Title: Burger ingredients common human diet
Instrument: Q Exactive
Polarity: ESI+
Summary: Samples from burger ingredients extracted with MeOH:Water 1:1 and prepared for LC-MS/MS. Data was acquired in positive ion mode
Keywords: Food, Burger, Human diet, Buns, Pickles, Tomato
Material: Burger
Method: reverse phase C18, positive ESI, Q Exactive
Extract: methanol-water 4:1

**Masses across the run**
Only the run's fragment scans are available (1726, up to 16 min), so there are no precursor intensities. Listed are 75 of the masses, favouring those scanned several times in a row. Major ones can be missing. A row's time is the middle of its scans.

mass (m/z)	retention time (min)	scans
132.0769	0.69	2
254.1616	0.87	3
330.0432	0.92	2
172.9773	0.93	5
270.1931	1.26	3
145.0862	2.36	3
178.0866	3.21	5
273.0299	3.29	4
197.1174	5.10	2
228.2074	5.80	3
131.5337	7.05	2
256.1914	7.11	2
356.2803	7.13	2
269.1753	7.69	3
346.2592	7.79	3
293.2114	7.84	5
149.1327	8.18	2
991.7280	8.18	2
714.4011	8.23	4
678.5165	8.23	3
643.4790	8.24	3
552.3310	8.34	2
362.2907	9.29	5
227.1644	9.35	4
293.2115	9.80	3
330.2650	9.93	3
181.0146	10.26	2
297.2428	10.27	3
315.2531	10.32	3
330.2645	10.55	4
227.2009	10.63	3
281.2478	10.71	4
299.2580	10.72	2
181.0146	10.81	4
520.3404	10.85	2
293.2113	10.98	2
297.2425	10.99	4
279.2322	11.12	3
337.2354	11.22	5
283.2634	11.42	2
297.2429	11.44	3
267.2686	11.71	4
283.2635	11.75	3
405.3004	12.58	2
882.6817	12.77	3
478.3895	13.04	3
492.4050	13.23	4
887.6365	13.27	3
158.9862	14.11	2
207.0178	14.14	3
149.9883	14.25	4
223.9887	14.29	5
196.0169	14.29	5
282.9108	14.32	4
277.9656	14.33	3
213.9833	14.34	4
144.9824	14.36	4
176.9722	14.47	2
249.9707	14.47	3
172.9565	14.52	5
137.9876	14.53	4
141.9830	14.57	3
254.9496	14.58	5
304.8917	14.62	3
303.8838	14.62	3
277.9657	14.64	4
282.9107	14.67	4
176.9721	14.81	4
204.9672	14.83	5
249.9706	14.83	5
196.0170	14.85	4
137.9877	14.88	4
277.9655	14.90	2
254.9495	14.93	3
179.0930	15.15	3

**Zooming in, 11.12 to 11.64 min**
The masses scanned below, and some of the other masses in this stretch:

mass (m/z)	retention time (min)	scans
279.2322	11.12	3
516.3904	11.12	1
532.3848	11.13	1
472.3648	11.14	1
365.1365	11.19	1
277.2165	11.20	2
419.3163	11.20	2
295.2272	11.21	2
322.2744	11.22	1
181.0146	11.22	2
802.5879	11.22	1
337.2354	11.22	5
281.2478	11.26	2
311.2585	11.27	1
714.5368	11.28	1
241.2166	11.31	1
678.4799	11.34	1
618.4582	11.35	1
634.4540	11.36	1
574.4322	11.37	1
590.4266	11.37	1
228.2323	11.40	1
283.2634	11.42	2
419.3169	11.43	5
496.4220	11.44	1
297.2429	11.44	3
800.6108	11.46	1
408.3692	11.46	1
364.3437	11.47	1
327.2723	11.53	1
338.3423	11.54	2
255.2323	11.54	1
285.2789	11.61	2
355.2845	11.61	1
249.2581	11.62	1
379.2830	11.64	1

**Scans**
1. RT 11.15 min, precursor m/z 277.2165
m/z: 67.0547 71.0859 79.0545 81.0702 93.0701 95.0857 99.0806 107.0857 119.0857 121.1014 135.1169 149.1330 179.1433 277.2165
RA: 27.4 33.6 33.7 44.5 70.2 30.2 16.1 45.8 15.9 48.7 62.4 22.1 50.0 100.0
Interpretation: Composition C18H29O2+; not identified further. Possibly formed in the source.
Peaks:
  m/z 277.2165 C18H29O2+ precursor
  m/z 179.1433 C12H19O+ (loss of C6H10O)
  m/z 149.1330 C11H17+
  m/z 135.1169 C10H15+
  m/z 121.1014 C9H13+
  m/z 119.0857 C9H11+
  m/z 107.0857 C8H11+
  m/z 99.0806 C6H11O+
  m/z 95.0857 C7H11+
  m/z 93.0701 C7H9+
  m/z 81.0702 C6H9+
  m/z 79.0545 C6H7+
  m/z 71.0859 C5H11+
  m/z 67.0547 C5H7+

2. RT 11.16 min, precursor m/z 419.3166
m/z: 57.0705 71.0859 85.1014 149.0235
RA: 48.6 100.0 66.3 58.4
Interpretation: Ion C26H43O4+; neutral C26H42O4, RDBE 6; structure open.
Peaks:
  m/z 149.0235 C8H5O3+
  m/z 85.1014 C6H13+
  m/z 71.0859 C5H11+
  m/z 57.0705 C4H9+

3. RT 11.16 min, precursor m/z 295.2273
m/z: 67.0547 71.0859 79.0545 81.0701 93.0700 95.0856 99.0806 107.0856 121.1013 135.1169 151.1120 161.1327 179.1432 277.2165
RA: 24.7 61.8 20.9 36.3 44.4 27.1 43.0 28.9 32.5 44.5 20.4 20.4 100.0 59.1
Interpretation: [M+H]+ of FA 18:3;O, C18H30O3; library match, given at the level the spectrum supports.
Peaks:
  m/z 277.2165 C18H29O2+ (loss of H2O)
  m/z 179.1432 C12H19O+
  m/z 161.1327 C12H17+
  m/z 151.1120 C10H15O+
  m/z 135.1169 C10H15+
  m/z 121.1013 C9H13+
  m/z 107.0856 C8H11+
  m/z 99.0806 C6H11O+
  m/z 95.0856 C7H11+
  m/z 93.0700 C7H9+
  m/z 81.0701 C6H9+
  m/z 79.0545 C6H7+
  m/z 71.0859 C5H11+
  m/z 67.0547 C5H7+

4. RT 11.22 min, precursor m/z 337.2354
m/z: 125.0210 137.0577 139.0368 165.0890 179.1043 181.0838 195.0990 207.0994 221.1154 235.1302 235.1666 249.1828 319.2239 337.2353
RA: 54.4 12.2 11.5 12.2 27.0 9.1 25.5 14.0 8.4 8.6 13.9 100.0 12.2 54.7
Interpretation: Composition C18H34NaO4+; not identified further. This ion alone may not settle the call.
Peaks:
  m/z 337.2353 C18H34NaO4+ precursor
  m/z 319.2239 C18H32NaO3+ (loss of H2O)
  m/z 249.1828 C14H26NaO2+ (loss of C4H8O2)
  m/z 235.1666 C13H24NaO2+
  m/z 235.1302 C12H20NaO3+
  m/z 221.1154 C11H18NaO3+
  m/z 207.0994 C10H16NaO3+
  m/z 195.0990 C9H16NaO3+
  m/z 181.0838 C8H14NaO3+
  m/z 179.1043 C9H16NaO2+
  m/z 165.0890 C8H14NaO2+
  m/z 139.0368 C5H8NaO3+
  m/z 137.0577 C6H10NaO2+
  m/z 125.0210 C4H6NaO3+

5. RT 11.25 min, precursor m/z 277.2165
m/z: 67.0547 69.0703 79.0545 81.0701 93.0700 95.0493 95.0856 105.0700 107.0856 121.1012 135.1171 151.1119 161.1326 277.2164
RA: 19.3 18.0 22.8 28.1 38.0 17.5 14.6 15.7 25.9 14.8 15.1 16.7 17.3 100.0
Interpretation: Composition C18H29O2+; not identified further.
Peaks:
  m/z 277.2164 C18H29O2+ precursor
  m/z 161.1326 C12H17+
  m/z 151.1119 C10H15O+
  m/z 135.1171 C10H15+
  m/z 121.1012 C9H13+
  m/z 107.0856 C8H11+
  m/z 105.0700 C8H9+
  m/z 95.0856 C7H11+
  m/z 95.0493 C6H7O+
  m/z 93.0700 C7H9+
  m/z 81.0701 C6H9+
  m/z 79.0545 C6H7+
  m/z 69.0703 C5H9+
  m/z 67.0547 C5H7+

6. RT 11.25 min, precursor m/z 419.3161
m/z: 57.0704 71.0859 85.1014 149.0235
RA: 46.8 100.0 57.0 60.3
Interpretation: Formula C26H42O4 ([M+H]+), rings plus double bonds: 6. No structure assigned.
Peaks:
  m/z 149.0235 C8H5O3+
  m/z 85.1014 C6H13+
  m/z 71.0859 C5H11+
  m/z 57.0704 C4H9+

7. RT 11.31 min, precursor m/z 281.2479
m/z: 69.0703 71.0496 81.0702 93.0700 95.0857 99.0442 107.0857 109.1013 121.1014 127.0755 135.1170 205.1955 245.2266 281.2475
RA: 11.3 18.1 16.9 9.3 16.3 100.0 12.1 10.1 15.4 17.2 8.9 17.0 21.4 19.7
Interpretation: Composition C18H33O2+; not identified further.
Peaks:
  m/z 281.2475 C18H33O2+ precursor
  m/z 245.2266 C18H29+ (loss of 2 H2O)
  m/z 205.1955 C15H25+ (loss of C3H8O2)
  m/z 135.1170 C10H15+
  m/z 127.0755 C7H11O2+
  m/z 121.1014 C9H13+
  m/z 109.1013 C8H13+
  m/z 107.0857 C8H11+
  m/z 99.0442 C5H7O2+
  m/z 95.0857 C7H11+
  m/z 93.0700 C7H9+
  m/z 81.0702 C6H9+
  m/z 71.0496 C4H7O+
  m/z 69.0703 C5H9+
Structure candidates for C18H32O2 [M+H]+, most likely first:
  octadec-9-ene-2,5-dione, CCCCCCCCC=CCCCC(=O)CCC(C)=O, p=6%
  not listed, p=94%

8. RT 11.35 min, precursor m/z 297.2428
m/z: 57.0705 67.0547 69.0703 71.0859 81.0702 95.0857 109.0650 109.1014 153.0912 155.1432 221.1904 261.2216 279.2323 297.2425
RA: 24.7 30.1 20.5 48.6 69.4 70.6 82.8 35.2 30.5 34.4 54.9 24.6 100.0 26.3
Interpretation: Composition C18H33O3+; not identified further.
Peaks:
  m/z 297.2425 C18H33O3+ precursor
  m/z 279.2323 C18H31O2+ (loss of H2O)
  m/z 261.2216 C18H29O+ (loss of 2 H2O)
  m/z 221.1904 C15H25O+ (loss of C3H8O2)
  m/z 155.1432 C10H19O+
  m/z 153.0912 C9H13O2+
  m/z 109.1014 C8H13+
  m/z 109.0650 C7H9O+
  m/z 95.0857 C7H11+
  m/z 81.0702 C6H9+
  m/z 71.0859 C5H11+
  m/z 69.0703 C5H9+
  m/z 67.0547 C5H7+
  m/z 57.0705 C4H9+

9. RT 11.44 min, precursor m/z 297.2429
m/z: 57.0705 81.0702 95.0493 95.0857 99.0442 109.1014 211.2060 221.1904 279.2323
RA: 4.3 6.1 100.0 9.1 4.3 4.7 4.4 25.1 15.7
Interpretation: Composition C18H33O3+; not identified further.
Peaks:
  m/z 279.2323 C18H31O2+ (loss of H2O)
  m/z 221.1904 C15H25O+ (loss of C3H8O2)
  m/z 211.2060 C14H27O+ (loss of C4H6O2)
  m/z 109.1014 C8H13+
  m/z 99.0442 C5H7O2+
  m/z 95.0857 C7H11+
  m/z 95.0493 C6H7O+
  m/z 81.0702 C6H9+
  m/z 57.0705 C4H9+

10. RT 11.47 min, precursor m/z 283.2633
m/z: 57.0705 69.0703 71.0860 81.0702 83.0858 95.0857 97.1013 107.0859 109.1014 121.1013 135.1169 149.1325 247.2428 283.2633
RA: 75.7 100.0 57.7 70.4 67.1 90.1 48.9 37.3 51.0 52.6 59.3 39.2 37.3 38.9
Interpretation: C18H35O2+; most likely C18H34O2 as [M+H]+. No structure assigned.
Peaks:
  m/z 283.2633 C18H35O2+ precursor
  m/z 247.2428 C18H31+ (loss of 2 H2O)
  m/z 149.1325 C11H17+
  m/z 135.1169 C10H15+
  m/z 121.1013 C9H13+
  m/z 109.1014 C8H13+
  m/z 107.0859 C8H11+
  m/z 97.1013 C7H13+
  m/z 95.0857 C7H11+
  m/z 83.0858 C6H11+
  m/z 81.0702 C6H9+
  m/z 71.0860 C5H11+
  m/z 69.0703 C5H9+
  m/z 57.0705 C4H9+

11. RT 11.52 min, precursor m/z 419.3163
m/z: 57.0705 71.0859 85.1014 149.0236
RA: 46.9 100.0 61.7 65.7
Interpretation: Level 4: C26H42O4 | [M+H]+.
Peaks:
  m/z 149.0236 C8H5O3+
  m/z 85.1014 C6H13+
  m/z 71.0859 C5H11+
  m/z 57.0705 C4H9+

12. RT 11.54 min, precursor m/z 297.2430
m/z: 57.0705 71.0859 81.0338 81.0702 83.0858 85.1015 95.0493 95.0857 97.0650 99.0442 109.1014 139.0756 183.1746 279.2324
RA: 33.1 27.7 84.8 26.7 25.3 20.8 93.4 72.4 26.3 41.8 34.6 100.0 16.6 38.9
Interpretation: Composition C18H33O3+; not identified further.
Peaks:
  m/z 279.2324 C18H31O2+ (loss of H2O)
  m/z 183.1746 C12H23O+
  m/z 139.0756 C8H11O2+
  m/z 109.1014 C8H13+
  m/z 99.0442 C5H7O2+
  m/z 97.0650 C6H9O+
  m/z 95.0857 C7H11+
  m/z 95.0493 C6H7O+
  m/z 85.1015 C6H13+
  m/z 83.0858 C6H11+
  m/z 81.0702 C6H9+
  m/z 81.0338 C5H5O+
  m/z 71.0859 C5H11+
  m/z 57.0705 C4H9+

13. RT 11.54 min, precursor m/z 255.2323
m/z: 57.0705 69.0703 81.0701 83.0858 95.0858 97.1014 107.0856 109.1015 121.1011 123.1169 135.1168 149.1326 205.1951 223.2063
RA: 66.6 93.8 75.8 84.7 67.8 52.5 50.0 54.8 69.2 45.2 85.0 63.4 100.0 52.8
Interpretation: C16H31O2+; most likely C16H30O2 as [M+H]+. No structure assigned. Likely class: Fatty Acyls.
Peaks:
  m/z 223.2063 C15H27O+ (loss of CH4O)
  m/z 205.1951 C15H25+
  m/z 135.1168 C10H15+
  m/z 123.1169 C9H15+
  m/z 121.1011 C9H13+
  m/z 109.1015 C8H13+
  m/z 107.0856 C8H11+
  m/z 97.1014 C7H13+
  m/z 95.0858 C7H11+
  m/z 83.0858 C6H11+
  m/z 81.0701 C6H9+
  m/z 69.0703 C5H9+
  m/z 57.0705 C4H9+
Structure candidates for C16H32O3 [M+H-H2O]+, most likely first:
  methyl 10-hydroxypentadecanoate, CCCCCC(O)CCCCCCCCC(=O)OC, p=6%
  methyl 8-hydroxypentadecanoate, CCCCCCCC(O)CCCCCCC(=O)OC, p=5%
  methyl 7-hydroxypentadecanoate, CCCCCCCCC(O)CCCCCC(=O)OC, p=5%
  methyl 9-hydroxypentadecanoate, CCCCCCC(O)CCCCCCCC(=O)OC, p=5%
  not listed, p=79%

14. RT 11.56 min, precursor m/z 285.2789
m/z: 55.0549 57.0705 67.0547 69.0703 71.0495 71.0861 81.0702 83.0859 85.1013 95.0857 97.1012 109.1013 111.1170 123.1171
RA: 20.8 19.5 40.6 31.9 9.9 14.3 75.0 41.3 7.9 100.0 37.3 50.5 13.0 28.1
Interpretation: Composition C18H37O2+; not identified further.
Peaks:
  m/z 123.1171 C9H15+
  m/z 111.1170 C8H15+
  m/z 109.1013 C8H13+
  m/z 97.1012 C7H13+
  m/z 95.0857 C7H11+
  m/z 85.1013 C6H13+
  m/z 83.0859 C6H11+
  m/z 81.0702 C6H9+
  m/z 71.0861 C5H11+
  m/z 71.0495 C4H7O+
  m/z 69.0703 C5H9+
  m/z 67.0547 C5H7+
  m/z 57.0705 C4H9+
  m/z 55.0549 C4H7+

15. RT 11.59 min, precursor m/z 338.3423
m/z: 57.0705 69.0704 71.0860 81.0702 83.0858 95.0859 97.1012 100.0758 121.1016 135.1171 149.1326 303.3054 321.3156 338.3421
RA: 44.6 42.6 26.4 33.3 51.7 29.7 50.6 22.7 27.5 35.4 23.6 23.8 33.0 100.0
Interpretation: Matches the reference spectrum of FA 22:1 amide: C22H43NO, ion [M+H]+.
Peaks:
  m/z 338.3421 C22H44NO+ precursor
  m/z 321.3156 C22H41O+ (loss of NH3)
  m/z 303.3054 C22H39+ (loss of H2O + NH3)
  m/z 149.1326 C11H17+
  m/z 135.1171 C10H15+
  m/z 121.1016 C9H13+
  m/z 100.0758 C5H10NO+
  m/z 97.1012 C7H13+
  m/z 95.0859 C7H11+
  m/z 83.0858 C6H11+
  m/z 81.0702 C6H9+
  m/z 71.0860 C5H11+
  m/z 69.0704 C5H9+
  m/z 57.0705 C4H9+

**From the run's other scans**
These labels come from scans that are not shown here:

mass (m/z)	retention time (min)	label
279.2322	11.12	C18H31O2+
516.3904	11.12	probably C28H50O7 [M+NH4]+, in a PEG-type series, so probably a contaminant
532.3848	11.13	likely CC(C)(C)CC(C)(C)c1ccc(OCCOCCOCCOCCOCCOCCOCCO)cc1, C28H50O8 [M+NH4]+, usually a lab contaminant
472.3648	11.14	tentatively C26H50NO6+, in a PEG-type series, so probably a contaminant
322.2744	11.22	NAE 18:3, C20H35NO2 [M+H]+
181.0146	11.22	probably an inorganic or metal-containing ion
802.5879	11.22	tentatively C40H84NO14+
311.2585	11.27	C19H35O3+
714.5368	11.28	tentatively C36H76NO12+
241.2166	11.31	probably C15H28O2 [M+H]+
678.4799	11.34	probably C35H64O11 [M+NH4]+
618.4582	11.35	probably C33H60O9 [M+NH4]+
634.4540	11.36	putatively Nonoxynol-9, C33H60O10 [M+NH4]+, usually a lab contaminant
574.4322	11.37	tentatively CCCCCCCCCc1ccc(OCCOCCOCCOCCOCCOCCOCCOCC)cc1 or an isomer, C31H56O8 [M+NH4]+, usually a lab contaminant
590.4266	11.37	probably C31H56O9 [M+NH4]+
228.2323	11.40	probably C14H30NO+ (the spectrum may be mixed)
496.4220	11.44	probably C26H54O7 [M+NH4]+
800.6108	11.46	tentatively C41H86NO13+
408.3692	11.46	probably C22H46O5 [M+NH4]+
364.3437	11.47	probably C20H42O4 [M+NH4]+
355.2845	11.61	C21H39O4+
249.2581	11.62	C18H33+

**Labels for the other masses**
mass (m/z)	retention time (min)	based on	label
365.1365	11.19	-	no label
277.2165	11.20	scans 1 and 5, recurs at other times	C18H29O2+ (perhaps background, or a peak's tail)
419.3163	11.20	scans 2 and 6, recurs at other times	probably C26H42O4 [M+H]+ (perhaps background, or a peak's tail)
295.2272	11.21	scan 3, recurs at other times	putatively FA 18:3;O, C18H30O3 [M+H]+ (perhaps background, or a peak's tail)
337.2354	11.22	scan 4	probably C18H34NaO4+
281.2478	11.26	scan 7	C18H33O2+
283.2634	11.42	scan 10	probably C18H34O2 [M+H]+
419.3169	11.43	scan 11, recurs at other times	probably C26H42O4 [M+H]+ (perhaps background, or a peak's tail)
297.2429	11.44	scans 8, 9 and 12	C18H33O3+
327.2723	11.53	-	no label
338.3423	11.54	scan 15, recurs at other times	putatively FA 22:1 amide, C22H43NO [M+H]+, usually a lab contaminant (perhaps background, or a peak's tail)
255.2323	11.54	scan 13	probably C16H30O2 [M+H]+
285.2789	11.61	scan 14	C18H37O2+
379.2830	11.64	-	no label